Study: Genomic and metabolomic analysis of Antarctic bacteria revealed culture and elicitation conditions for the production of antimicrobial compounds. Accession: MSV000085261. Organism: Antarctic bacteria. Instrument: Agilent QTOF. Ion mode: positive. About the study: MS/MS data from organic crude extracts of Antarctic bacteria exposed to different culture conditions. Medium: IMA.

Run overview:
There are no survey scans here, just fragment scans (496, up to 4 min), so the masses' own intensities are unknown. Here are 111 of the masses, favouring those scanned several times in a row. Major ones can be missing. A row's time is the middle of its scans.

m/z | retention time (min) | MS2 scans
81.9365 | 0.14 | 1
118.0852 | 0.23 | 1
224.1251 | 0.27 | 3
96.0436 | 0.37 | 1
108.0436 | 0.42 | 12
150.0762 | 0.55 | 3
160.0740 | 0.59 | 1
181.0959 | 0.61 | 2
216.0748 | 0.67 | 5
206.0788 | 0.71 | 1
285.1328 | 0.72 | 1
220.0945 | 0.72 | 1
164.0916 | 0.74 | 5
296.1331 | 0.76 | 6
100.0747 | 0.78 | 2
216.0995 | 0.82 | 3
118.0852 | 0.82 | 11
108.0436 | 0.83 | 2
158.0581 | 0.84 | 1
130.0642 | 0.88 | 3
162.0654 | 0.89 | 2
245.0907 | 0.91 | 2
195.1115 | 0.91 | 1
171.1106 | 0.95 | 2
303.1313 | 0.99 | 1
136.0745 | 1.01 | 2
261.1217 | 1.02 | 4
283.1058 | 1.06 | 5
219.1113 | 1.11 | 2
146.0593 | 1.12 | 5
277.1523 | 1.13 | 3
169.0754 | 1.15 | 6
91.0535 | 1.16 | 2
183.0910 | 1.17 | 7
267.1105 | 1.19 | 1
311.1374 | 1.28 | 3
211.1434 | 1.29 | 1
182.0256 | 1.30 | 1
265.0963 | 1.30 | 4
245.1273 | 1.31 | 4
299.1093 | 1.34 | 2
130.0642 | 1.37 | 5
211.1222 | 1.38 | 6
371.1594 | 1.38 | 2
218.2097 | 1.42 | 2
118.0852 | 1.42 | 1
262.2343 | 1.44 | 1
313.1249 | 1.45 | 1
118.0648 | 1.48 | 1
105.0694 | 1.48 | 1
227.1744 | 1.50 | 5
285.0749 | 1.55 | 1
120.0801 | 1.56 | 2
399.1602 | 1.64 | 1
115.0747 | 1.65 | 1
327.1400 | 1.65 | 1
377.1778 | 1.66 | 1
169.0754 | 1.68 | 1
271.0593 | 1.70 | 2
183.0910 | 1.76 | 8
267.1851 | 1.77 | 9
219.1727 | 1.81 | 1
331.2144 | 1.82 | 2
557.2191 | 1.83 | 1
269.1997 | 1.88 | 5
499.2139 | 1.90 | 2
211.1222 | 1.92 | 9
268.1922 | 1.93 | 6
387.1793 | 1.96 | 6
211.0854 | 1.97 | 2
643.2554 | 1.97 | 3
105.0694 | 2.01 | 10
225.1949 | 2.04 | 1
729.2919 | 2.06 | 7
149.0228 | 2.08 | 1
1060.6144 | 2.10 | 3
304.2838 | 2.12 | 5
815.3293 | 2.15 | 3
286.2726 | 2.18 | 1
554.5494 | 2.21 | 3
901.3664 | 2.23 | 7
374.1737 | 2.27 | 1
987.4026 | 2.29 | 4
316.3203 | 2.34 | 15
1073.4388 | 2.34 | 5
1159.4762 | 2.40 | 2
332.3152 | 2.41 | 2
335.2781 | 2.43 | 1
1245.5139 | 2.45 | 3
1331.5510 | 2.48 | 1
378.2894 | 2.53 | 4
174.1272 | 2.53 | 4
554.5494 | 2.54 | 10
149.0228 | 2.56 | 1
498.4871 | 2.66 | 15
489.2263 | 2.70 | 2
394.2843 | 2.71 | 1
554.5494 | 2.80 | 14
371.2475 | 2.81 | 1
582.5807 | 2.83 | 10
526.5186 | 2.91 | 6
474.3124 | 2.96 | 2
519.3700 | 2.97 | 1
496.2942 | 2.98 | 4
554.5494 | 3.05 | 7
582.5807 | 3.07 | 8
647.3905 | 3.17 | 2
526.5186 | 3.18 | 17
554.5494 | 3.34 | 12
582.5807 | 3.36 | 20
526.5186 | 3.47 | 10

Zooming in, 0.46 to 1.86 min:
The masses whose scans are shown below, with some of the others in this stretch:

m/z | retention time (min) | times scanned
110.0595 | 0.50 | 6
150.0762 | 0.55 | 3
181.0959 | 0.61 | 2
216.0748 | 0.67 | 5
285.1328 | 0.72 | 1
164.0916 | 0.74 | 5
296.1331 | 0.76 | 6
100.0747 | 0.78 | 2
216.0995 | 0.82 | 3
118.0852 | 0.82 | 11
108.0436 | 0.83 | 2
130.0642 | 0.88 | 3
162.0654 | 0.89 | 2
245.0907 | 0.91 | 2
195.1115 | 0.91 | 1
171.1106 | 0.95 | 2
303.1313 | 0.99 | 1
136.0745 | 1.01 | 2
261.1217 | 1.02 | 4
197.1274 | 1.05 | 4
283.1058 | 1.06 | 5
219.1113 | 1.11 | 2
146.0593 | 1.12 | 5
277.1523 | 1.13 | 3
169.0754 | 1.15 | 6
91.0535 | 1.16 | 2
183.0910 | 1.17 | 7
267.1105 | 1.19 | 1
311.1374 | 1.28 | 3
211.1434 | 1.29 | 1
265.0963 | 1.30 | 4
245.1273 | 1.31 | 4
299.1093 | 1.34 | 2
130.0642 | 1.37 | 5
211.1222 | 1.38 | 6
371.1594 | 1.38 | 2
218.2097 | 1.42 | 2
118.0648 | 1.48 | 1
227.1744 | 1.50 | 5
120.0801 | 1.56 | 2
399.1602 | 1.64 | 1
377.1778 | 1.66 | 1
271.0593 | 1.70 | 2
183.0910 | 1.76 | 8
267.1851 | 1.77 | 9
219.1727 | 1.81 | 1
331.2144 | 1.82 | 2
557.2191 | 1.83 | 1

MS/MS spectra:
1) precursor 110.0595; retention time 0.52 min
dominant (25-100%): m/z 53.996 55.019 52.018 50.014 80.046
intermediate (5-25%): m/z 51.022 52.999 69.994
Likely formula C6H7NO ([M+H]+, ion C6H8NO+).
Annotated peaks: 51.022: C4H3+ | 52.018: C3H2N+ | 53.996: C2NO+

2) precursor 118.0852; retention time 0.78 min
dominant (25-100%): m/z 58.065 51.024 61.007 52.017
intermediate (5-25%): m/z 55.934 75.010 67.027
Ion formula C5H12NO2+; adduct and structure open.
Annotated peaks: 51.024: C4H3+ | 52.017: C3H2N+ | 58.065: C3H8N+

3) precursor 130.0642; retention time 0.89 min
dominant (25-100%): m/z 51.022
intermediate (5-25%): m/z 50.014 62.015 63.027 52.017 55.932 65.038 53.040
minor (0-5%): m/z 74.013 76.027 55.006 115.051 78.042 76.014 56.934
Ion formula C9H8N+; adduct and structure open. This scan alone may not settle the call.
Annotated peaks: 51.022: C4H3+ | 52.017: C3H2N+ | 65.038: C5H5+

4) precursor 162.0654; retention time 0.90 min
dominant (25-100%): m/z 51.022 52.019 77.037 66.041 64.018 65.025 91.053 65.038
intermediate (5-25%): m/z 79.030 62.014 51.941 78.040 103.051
Best ion formula, uncertain: C8H8N3O+.
Annotated peaks: 51.022: C4H3+ | 52.019: C3H2N+ | 64.018: C4H2N+ | 65.038: C5H5+ | 77.037: C6H5+ | 79.030: C4H3N2+ | 91.053: C7H7+
Structure candidates for C8H7N3O [M+H]+, most likely first: 1-(iminomethylidene)-3-phenylurea, N=C=NC(=O)Nc1ccccc1: 0.11 | none of these: 0.89

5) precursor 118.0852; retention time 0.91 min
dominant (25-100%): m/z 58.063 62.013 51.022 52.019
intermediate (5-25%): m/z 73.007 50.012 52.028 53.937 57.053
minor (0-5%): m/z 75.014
Best ion formula, uncertain: C5H12NO2+.
Annotated peaks: 51.022: C4H3+ | 52.019: C3H2N+ | 58.063: C3H8N+

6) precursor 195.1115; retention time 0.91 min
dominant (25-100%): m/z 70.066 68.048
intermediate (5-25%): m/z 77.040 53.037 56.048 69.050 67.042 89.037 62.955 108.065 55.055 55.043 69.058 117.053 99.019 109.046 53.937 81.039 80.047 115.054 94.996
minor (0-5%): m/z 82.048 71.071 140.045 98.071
Tentatively O=C1C2CCCN2C(=O)C2CCCN12 or a related isomer (C10H14N2O2, [M+H]+). This scan alone may not settle the call.
Annotated peaks: 53.037: C4H5+ | 55.055: C4H7+ | 56.048: C3H6N+ | 68.048: C4H6N+ | 70.066: C4H8N+ | 89.037: C7H5+ | 99.019: C3H3N2O2+ | 115.054: C9H7+

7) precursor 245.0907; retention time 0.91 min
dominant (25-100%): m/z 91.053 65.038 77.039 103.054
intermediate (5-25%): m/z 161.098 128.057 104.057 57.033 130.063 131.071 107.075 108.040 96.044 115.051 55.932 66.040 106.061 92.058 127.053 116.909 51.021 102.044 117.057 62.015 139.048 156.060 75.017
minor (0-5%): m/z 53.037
Best ion formula, uncertain: C13H13N2O3+.
Annotated peaks: 53.037: C4H5+ | 57.033: C3H5O+ | 65.038: C5H5+ | 77.039: C6H5+ | 91.053: C7H7+ | 96.044: C5H6NO+ | 103.054: C8H7+ | 115.051: C4H7N2O2+ | 127.053: C10H7+ | 130.063: C9H8N+

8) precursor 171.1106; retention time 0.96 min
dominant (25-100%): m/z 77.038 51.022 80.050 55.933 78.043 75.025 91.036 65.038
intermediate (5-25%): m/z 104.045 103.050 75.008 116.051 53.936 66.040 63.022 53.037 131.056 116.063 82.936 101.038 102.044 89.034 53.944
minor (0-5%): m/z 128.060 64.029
Likely formula C8H14N2O2 ([M+H]+, ion C8H15N2O2+). This scan alone may not settle the call.
Annotated peaks: 51.022: C4H3+ | 53.037: C4H5+ | 63.022: C5H3+ | 65.038: C5H5+ | 77.038: C6H5+ | 80.050: C5H6N+ | 89.034: C2H5N2O2+ | 103.050: C3H7N2O2+

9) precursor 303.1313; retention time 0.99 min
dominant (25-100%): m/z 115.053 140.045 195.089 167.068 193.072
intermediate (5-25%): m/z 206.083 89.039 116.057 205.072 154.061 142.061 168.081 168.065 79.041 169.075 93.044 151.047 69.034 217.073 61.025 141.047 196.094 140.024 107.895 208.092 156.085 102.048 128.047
By mass alone: 89.039 C7H5+. Ranked ion formulas (unconfirmed): C16H19N2O4+ 0.24.

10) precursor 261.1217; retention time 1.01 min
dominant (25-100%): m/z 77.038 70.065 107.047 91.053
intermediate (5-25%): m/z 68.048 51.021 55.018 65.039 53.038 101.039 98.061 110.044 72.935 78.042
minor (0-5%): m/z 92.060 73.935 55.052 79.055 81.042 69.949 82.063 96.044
cyclo(tyrosyl-prolyl), O=C1NC(Cc2ccc(O)cc2)C(=O)N2CCCC12 or a close isomer (C14H16N2O3, [M+H]+).
Annotated peaks: 53.038: C4H5+ | 55.018: C3H3O+ | 65.039: C5H5+ | 68.048: C4H6N+ | 70.065: C4H8N+ | 77.038: C6H5+ | 91.053: C7H7+ | 98.061: C5H8NO+ | 101.039: C8H5+

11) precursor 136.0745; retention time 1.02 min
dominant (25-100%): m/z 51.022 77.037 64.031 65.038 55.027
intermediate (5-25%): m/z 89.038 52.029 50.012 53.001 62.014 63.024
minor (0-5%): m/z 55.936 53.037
Ion formula C8H10NO+; adduct and structure open.
Annotated peaks: 51.022: C4H3+ | 53.001: C3HO+ | 63.024: C5H3+ | 65.038: C5H5+ | 77.037: C6H5+ | 89.038: C7H5+

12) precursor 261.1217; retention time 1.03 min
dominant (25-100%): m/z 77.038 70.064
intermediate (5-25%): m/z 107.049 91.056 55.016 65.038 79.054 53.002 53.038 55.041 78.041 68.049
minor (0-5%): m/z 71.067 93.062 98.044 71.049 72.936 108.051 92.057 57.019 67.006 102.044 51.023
cyclo(tyrosyl-prolyl), O=C1NC(Cc2ccc(O)cc2)C(=O)N2CCCC12 or a close isomer (C14H16N2O3, [M+H]+).
Annotated peaks: 53.002: C3HO+ | 53.038: C4H5+ | 55.016: C3H3O+ | 65.038: C5H5+ | 68.049: C4H6N+ | 70.064: C4H8N+ | 77.038: C6H5+ | 79.054: C6H7+ | 107.049: C7H7O+

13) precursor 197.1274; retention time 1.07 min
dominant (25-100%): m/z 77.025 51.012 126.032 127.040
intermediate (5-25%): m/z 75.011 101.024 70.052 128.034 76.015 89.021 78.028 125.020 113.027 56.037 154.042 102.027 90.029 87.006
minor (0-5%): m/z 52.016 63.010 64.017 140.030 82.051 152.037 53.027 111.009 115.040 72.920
Best ion formula, uncertain: C10H17N2O2+.
Annotated peaks: 64.017: C4H2N+

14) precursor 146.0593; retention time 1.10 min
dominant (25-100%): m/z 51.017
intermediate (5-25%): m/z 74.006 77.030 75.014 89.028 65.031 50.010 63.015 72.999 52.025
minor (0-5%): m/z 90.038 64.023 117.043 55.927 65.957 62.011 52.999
Ion formula C9H8NO+; adduct and structure open. Some main peaks are unassigned, so the spectrum may be mixed.

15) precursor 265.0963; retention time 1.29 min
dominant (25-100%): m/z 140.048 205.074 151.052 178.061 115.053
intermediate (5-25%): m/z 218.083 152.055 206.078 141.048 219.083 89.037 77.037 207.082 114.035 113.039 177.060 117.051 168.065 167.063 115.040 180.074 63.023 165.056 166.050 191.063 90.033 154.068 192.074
Likely formula C16H12N2O2 ([M+H]+, ion C16H13N2O2+).
Annotated peaks: 63.023: C5H3+ | 77.037: C6H5+ | 89.037: C7H5+ | 90.033: C6H4N+ | 113.039: C9H5+ | 115.053: C9H7+ | 140.048: C10H6N+ | 151.052: C12H7+ | 205.074: C14H9N2+
Structure candidates for C16H12N2O2 [M+H]+, most likely first: Perlolyrine, OCc1ccc(-c2nccc3c2[nH]c2ccccc23)o1: 0.22 | 2-(1H-indolizino[8,7-b]indol-2-yl)acetic acid, O=C(O)CC1=Cn2ccc3c4ccccc4nc-3c2C1: 0.07 | [2-(9H-pyrido[3,4-b]indol-1-yl)furan-3-yl]methanol, OCc1ccoc1-c1nccc2c1[nH]c1ccccc12: 0.03 | none of these: 0.68

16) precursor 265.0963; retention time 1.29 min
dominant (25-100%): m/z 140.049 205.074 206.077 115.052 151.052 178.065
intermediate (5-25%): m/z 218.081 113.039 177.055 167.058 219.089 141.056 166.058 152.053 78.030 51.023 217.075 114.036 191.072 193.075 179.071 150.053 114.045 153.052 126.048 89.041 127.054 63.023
Likely formula C16H12N2O2 ([M+H]+, ion C16H13N2O2+).
Annotated peaks: 51.023: C4H3+ | 63.023: C5H3+ | 113.039: C9H5+ | 127.054: C10H7+ | 140.049: C10H6N+ | 150.053: C8H8NO2+ | 151.052: C12H7+ | 167.058: C11H7N2+ | 178.065: C13H8N+ | 193.075: C13H9N2+ | 205.074: C14H9N2+ | 217.075: C15H9N2+ | 219.089: C15H11N2+
Structure candidates for C16H12N2O2 [M+H]+, most likely first: Perlolyrine, OCc1ccc(-c2nccc3c2[nH]c2ccccc23)o1: 0.21 | 2-(1H-indolizino[8,7-b]indol-2-yl)acetic acid, O=C(O)CC1=Cn2ccc3c4ccccc4nc-3c2C1: 0.07 | [2-(9H-pyrido[3,4-b]indol-1-yl)furan-3-yl]methanol, OCc1ccoc1-c1nccc2c1[nH]c1ccccc12: 0.03 | none of these: 0.69

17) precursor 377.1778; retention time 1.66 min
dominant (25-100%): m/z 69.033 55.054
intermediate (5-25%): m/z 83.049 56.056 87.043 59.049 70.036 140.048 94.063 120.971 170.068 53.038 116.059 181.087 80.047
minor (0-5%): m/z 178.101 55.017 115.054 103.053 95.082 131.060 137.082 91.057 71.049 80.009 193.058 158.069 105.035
By mass alone: 87.043 C4H7O2+, 59.049 C3H7O+, 55.054 C4H7+.

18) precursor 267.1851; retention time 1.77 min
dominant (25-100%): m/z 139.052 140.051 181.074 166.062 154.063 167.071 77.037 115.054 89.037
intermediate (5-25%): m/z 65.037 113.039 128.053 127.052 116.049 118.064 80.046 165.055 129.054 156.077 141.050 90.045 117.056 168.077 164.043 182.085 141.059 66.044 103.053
Reads as calcium adduct ion (CaC14H29NO+).

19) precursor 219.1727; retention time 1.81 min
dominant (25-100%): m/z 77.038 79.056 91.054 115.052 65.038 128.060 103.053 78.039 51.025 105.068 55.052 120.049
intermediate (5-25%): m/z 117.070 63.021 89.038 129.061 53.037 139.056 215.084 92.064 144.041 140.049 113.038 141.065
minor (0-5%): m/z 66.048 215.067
Likely formula C15H22O ([M+H]+, ion C15H23O+). Some main peaks are unassigned, so the spectrum may be mixed.

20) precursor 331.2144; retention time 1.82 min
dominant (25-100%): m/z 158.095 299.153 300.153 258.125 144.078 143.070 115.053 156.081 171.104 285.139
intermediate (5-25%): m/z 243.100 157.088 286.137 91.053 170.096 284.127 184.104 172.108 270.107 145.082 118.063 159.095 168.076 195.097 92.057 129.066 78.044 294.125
[M]+ of C23H27N2; best candidate, uncertain: CN1C(=CC2=[N+](C)c3ccccc3C2(C)C)C(C)(C)c2ccccc21. Some main peaks are unassigned, so the spectrum may be mixed.

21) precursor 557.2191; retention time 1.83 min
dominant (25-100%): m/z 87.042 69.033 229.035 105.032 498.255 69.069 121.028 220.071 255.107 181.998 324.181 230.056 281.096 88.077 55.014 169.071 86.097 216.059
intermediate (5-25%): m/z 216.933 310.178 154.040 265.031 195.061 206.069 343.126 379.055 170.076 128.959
By mass alone: 87.042 C4H7O2+, 86.097 C5H12N+, 69.069 C5H9+.

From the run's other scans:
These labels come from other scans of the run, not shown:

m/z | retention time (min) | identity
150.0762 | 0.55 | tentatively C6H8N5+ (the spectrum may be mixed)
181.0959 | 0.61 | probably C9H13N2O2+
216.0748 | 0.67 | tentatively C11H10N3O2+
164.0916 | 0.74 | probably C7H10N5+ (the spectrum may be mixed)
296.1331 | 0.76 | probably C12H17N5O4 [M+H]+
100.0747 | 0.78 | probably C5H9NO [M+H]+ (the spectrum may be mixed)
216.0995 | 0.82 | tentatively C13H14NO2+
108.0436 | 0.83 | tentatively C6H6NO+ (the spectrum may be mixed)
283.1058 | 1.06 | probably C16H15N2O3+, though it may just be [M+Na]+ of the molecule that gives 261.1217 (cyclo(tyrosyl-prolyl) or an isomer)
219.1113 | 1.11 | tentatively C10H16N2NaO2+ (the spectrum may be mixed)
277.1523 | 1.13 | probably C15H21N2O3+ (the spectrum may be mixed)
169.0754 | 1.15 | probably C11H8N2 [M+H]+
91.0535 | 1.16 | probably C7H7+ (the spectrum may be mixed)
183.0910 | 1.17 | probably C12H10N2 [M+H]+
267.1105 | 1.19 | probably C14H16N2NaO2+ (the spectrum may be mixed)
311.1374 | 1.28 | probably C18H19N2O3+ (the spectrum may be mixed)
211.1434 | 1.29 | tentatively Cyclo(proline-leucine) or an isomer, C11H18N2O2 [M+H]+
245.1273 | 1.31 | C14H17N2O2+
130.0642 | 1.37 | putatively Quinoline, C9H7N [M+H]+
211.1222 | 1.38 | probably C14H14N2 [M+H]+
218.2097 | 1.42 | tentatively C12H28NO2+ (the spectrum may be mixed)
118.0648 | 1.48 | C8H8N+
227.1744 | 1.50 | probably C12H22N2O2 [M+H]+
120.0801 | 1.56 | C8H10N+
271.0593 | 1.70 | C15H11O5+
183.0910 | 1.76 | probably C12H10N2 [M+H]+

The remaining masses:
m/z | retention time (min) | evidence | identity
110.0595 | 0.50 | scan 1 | probably C6H7NO [M+H]+
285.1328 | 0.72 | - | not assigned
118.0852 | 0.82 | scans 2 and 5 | C5H12NO2+
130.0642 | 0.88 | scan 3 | probably C9H8N+
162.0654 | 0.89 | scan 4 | tentatively C8H8N3O+
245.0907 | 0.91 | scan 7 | tentatively C13H13N2O3+
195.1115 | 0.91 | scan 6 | tentatively O=C1C2CCCN2C(=O)C2CCCN12 or an isomer, C10H14N2O2 [M+H]+
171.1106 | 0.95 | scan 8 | probably C8H14N2O2 [M+H]+
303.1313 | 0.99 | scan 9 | not assigned
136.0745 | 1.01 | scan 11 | C8H10NO+
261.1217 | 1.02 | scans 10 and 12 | cyclo(tyrosyl-prolyl) or an isomer, C14H16N2O3 [M+H]+
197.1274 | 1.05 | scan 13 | tentatively C10H17N2O2+
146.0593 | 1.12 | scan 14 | probably C9H8NO+ (the spectrum may be mixed)
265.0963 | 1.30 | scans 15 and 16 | probably C16H12N2O2 [M+H]+
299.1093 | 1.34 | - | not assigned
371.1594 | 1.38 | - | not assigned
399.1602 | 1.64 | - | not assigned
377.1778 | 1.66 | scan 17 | not assigned
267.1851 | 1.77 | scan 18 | probably a calcium adduct ion
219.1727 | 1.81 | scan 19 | probably C15H22O [M+H]+ (the spectrum may be mixed)
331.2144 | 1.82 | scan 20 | tentatively CN1C(=CC2=[N+](C)c3ccccc3C2(C)C)C(C)(C)c2ccccc21, C23H27N2 [M]+ (the spectrum may be mixed), usually a lab contaminant
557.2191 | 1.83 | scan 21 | not assigned